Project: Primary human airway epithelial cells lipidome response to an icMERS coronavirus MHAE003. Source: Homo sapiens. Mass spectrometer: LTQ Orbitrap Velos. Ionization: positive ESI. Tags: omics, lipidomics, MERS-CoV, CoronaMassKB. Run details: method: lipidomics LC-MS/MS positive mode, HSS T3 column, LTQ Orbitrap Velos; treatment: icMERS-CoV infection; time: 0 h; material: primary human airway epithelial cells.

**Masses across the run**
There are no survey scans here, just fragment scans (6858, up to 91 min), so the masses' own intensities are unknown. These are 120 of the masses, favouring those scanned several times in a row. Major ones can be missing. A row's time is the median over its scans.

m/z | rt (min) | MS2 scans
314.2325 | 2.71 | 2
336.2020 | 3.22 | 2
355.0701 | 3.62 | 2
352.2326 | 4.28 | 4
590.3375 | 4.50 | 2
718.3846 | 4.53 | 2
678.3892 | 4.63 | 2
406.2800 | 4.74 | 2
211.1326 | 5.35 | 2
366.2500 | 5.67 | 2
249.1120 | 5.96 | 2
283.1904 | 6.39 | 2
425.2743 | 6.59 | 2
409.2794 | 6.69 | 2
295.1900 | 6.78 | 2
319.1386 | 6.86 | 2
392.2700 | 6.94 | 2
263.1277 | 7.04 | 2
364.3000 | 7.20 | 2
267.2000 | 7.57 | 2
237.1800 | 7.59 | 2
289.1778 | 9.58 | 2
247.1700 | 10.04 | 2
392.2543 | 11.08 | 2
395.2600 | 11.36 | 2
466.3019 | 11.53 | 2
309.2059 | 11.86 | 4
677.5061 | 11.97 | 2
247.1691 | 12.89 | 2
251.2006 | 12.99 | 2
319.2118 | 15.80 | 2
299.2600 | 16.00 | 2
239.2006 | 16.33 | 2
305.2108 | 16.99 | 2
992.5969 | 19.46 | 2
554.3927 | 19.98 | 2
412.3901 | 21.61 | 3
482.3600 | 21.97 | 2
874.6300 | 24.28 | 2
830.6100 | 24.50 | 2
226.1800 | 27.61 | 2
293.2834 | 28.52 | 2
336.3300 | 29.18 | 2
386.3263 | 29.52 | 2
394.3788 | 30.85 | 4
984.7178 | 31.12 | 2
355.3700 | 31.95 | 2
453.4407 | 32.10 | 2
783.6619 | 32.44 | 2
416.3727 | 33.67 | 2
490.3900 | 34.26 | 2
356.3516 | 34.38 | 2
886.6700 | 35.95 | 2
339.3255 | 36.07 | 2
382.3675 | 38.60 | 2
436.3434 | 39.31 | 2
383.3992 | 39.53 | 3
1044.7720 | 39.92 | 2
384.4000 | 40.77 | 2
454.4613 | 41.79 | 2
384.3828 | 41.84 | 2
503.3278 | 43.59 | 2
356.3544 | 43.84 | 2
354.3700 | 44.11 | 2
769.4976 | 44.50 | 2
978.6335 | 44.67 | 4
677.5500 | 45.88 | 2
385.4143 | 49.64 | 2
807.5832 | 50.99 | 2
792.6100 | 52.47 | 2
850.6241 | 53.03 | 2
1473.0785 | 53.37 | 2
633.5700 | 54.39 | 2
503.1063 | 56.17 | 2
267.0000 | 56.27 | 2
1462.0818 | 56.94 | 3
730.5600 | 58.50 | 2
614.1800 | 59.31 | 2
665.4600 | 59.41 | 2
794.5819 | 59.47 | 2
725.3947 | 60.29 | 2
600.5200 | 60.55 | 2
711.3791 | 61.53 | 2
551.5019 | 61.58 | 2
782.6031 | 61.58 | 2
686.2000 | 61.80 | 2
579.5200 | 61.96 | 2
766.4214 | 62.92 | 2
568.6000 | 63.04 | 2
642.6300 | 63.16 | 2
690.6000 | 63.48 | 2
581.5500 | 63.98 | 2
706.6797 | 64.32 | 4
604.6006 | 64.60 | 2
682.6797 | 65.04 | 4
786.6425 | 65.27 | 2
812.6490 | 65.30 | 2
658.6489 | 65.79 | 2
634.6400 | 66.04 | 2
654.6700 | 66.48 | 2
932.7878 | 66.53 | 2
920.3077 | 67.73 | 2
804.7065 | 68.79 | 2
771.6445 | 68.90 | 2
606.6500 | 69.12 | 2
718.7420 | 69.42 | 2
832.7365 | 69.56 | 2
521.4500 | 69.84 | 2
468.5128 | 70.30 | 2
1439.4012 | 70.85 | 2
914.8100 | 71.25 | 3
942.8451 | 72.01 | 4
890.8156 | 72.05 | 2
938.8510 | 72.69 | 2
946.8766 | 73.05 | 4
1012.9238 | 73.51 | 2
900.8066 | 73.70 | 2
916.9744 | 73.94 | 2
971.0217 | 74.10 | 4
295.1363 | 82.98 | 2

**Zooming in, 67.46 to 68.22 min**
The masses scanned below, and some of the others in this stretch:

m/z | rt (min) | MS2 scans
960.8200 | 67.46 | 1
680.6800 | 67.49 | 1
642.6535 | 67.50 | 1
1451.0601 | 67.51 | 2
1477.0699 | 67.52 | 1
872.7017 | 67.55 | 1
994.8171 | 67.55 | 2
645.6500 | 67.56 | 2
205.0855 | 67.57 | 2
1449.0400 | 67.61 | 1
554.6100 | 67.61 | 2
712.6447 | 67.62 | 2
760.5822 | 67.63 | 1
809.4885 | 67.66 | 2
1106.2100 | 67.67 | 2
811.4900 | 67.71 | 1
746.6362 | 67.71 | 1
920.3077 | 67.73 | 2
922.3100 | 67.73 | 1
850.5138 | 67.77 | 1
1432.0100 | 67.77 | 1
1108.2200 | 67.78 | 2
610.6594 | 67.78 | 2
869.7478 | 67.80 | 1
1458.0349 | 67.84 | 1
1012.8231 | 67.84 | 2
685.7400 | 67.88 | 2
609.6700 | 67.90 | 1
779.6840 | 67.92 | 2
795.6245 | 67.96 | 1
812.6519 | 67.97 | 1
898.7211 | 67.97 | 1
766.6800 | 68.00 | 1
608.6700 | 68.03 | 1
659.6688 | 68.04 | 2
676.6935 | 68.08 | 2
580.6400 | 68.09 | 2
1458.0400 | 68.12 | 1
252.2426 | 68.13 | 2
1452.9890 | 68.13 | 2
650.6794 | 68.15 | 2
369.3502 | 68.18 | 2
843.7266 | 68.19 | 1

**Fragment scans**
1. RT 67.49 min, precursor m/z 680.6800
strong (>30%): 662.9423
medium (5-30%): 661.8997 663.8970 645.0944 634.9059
Likely inorganic or metal-containing ion.

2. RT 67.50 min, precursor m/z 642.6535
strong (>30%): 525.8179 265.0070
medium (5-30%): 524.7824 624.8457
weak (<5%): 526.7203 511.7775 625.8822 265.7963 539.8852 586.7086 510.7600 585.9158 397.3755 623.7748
Likely inorganic or metal-containing ion.

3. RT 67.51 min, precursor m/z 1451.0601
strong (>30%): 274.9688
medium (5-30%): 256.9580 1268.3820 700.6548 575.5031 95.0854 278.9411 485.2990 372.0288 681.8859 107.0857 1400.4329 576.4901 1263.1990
Low-mass fragments fit 107.0857 C8H11+, 95.0854 C7H11+. No confident formula. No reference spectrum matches.

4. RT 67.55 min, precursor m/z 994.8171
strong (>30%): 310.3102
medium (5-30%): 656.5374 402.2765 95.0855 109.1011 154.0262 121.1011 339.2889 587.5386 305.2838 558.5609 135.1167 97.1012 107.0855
Ion C59H113NO8P+, likely [M+H]+ of C59H112NO8P; structure open.

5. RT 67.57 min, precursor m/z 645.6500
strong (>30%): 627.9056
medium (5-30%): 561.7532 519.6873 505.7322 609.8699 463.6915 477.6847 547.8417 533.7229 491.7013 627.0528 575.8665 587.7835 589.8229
Likely inorganic or metal-containing ion.

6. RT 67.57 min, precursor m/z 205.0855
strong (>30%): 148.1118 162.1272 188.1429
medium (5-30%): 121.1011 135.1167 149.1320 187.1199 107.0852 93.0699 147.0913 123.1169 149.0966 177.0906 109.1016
Best ion formula, uncertain: C12H13O3+. This scan alone may not settle the call.

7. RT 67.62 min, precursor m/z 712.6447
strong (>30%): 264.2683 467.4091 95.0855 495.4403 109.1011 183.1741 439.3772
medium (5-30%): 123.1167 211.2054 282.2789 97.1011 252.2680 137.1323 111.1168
Assigned product ions: 467.4091 C29H55O4+, 264.2683 C18H34N+, 95.0855 C7H11+. Ion formula C43H86NO6+; adduct and structure open. Likely class: Glycerolipids.

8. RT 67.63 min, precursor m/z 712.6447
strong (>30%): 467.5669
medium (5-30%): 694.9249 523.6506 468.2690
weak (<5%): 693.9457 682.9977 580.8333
Ion formula C43H86NO6+; adduct and structure open. This scan alone may not settle the call.

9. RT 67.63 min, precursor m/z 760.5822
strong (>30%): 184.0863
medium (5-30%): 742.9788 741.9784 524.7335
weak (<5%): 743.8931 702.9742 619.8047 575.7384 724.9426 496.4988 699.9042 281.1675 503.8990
Best ion formula, uncertain: C42H83NO8P+. This scan alone may not settle the call.

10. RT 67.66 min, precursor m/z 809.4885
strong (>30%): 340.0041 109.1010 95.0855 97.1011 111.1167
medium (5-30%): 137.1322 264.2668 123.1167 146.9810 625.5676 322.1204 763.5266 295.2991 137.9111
Low-mass fragments fit 137.1322 C10H17+, 111.1167 C8H15+, 109.1010 C8H13+, 97.1011 C7H13+, 95.0855 C7H11+. No confident formula. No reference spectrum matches.

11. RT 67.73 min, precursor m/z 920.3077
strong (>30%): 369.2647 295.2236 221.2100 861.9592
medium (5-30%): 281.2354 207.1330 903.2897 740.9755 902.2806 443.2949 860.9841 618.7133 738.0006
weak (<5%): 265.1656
Best ion formula, uncertain: C39H54NO24+. This scan alone may not settle the call. Much of the strong signal is not assigned to this ion.

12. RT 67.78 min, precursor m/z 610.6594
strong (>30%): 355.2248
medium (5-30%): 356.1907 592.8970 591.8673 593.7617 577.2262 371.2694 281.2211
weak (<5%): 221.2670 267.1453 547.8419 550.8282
Likely siloxane background ion. This scan alone may not settle the call.

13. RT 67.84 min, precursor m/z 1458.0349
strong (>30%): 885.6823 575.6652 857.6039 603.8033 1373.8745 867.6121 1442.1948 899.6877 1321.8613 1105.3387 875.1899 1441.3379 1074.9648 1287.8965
Best ion formula, uncertain: C81H151O17P2+. Another ion of the same compound would help confirm this. Much of the strong signal is not assigned to this ion.

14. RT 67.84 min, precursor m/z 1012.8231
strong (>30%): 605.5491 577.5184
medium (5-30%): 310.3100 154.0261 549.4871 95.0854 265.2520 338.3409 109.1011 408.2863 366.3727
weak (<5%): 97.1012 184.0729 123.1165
Low-mass fragments fit 109.1011 C8H13+, 95.0854 C7H11+. No confident formula. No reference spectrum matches.

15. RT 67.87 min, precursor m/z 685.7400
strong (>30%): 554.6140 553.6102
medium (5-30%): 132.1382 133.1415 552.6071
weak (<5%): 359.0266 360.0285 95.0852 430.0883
Likely inorganic or metal-containing ion. This scan alone may not settle the call.

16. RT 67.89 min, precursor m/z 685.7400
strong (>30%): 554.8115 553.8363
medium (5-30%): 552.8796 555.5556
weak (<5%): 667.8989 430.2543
Likely inorganic or metal-containing ion.

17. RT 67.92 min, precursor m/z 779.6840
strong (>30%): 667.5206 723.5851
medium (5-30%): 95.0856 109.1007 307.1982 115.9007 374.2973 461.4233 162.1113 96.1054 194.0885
Low-mass fragments fit 109.1007 C8H13+, 95.0856 C7H11+. No confident formula. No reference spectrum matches.

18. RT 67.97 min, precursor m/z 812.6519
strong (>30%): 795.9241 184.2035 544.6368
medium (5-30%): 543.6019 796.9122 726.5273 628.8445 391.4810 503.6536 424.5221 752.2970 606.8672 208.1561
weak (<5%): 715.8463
Best ion formula, uncertain: C47H91NO7P+. This scan alone may not settle the call. Much of the strong signal is not assigned to this ion.

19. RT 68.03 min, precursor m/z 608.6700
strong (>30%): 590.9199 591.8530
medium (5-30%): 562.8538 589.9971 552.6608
Best ion formula, uncertain: C41H86NO+. This scan alone may not settle the call.

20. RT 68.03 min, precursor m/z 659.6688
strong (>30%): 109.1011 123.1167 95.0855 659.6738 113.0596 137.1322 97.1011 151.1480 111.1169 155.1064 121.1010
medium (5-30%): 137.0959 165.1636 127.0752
Precursor ion composition C45H87O2+; no structure assigned.

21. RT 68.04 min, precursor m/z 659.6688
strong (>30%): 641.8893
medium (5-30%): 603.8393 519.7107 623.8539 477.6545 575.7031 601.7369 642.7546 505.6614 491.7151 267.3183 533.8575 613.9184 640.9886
Likely inorganic or metal-containing ion.

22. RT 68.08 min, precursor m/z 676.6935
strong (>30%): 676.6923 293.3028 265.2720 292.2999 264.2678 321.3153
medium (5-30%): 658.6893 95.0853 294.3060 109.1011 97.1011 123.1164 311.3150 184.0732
Low-mass fragments fit 123.1164 C9H15+, 109.1011 C8H13+, 97.1011 C7H13+, 95.0853 C7H11+. No confident formula. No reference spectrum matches.

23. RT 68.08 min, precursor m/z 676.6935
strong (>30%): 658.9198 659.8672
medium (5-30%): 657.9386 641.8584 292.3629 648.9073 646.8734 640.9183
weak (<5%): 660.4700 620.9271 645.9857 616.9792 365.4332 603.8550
Likely inorganic or metal-containing ion.

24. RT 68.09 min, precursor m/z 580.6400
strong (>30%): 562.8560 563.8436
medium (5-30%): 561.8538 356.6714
Ion formula C39H82NO+; adduct and structure open. This scan alone may not settle the call.

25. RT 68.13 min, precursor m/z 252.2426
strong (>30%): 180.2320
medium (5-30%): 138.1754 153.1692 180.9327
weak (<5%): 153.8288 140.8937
Ion formula C15H30N3+; adduct and structure open. This scan alone may not settle the call. Much of the strong signal is not assigned to this ion.

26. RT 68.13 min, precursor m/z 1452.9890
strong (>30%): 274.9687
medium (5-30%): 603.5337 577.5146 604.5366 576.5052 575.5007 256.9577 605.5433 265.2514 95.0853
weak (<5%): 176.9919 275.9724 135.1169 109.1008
Tentatively the lipid CL 70:4 (C79H146O17P2, [M+Na]+). What was isolated is the M+1 isotope of that ion.

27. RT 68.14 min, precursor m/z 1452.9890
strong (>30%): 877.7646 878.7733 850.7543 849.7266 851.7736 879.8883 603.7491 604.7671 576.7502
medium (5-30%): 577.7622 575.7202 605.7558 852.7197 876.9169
Best ion formula, uncertain: C79H146NaO17P2+. What was isolated is the M+1 isotope of that ion.

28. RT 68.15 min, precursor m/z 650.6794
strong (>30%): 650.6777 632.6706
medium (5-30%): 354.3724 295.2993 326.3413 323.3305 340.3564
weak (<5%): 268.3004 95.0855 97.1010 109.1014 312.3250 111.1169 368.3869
Peaks explained: 632.6706 C43H86NO+, 354.3724 C23H48NO+, 295.2993 C20H39O+. Best ion formula, uncertain: C43H88NO2+.

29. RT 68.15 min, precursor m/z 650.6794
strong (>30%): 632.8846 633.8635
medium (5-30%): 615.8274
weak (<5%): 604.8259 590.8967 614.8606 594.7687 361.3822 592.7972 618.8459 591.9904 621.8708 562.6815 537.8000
Likely inorganic or metal-containing ion.

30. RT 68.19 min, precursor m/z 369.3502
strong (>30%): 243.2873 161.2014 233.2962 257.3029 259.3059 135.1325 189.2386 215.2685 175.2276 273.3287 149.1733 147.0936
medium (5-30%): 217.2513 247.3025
Ion formula C27H45+; adduct and structure open. This scan alone may not settle the call. Much of the strong signal is not assigned to this ion.

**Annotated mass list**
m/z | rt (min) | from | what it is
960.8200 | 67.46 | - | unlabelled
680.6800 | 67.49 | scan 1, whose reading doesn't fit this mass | unlabelled
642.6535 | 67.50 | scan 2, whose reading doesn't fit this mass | unlabelled
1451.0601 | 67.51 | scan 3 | unlabelled
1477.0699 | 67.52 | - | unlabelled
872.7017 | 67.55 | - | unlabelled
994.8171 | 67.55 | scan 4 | probably C59H112NO8P [M+H]+
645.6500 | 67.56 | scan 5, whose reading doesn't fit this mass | unlabelled
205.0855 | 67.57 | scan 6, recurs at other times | tentatively C12H13O3+ (perhaps background, or a peak's tail)
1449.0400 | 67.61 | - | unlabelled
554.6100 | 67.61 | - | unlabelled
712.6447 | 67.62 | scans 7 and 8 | C43H86NO6+
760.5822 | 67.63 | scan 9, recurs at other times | tentatively C42H83NO8P+ (perhaps background, or a peak's tail)
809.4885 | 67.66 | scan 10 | unlabelled
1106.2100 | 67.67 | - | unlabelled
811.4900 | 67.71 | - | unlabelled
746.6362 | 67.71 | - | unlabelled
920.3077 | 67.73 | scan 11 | tentatively C39H54NO24+ (the spectrum may be mixed)
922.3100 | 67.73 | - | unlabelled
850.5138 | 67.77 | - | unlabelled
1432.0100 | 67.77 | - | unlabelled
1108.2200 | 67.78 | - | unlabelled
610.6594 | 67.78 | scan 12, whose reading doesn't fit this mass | unlabelled
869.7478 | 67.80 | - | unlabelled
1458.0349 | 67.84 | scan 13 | tentatively C81H151O17P2+ (the spectrum may be mixed)
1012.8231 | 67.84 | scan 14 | unlabelled
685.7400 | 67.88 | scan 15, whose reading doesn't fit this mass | unlabelled
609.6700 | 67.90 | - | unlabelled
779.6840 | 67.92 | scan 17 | unlabelled
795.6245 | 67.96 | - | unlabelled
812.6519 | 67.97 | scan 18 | tentatively C47H91NO7P+ (the spectrum may be mixed)
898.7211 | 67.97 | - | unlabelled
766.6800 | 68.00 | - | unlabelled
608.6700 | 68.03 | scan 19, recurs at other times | tentatively C41H86NO+ (perhaps background, or a peak's tail)
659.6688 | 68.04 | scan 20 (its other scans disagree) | C45H87O2+
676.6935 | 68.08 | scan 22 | unlabelled
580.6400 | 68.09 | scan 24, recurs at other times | probably C39H82NO+ (perhaps background, or a peak's tail)
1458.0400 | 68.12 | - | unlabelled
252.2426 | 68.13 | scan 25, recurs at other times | probably C15H30N3+ (the spectrum may be mixed) (perhaps background, or a peak's tail)
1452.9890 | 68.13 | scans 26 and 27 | perhaps an isotope peak of C79H146NaO17P2+
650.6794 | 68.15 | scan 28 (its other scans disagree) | tentatively C43H88NO2+
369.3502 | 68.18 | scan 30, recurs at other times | probably C27H45+ (the spectrum may be mixed) (perhaps background, or a peak's tail)
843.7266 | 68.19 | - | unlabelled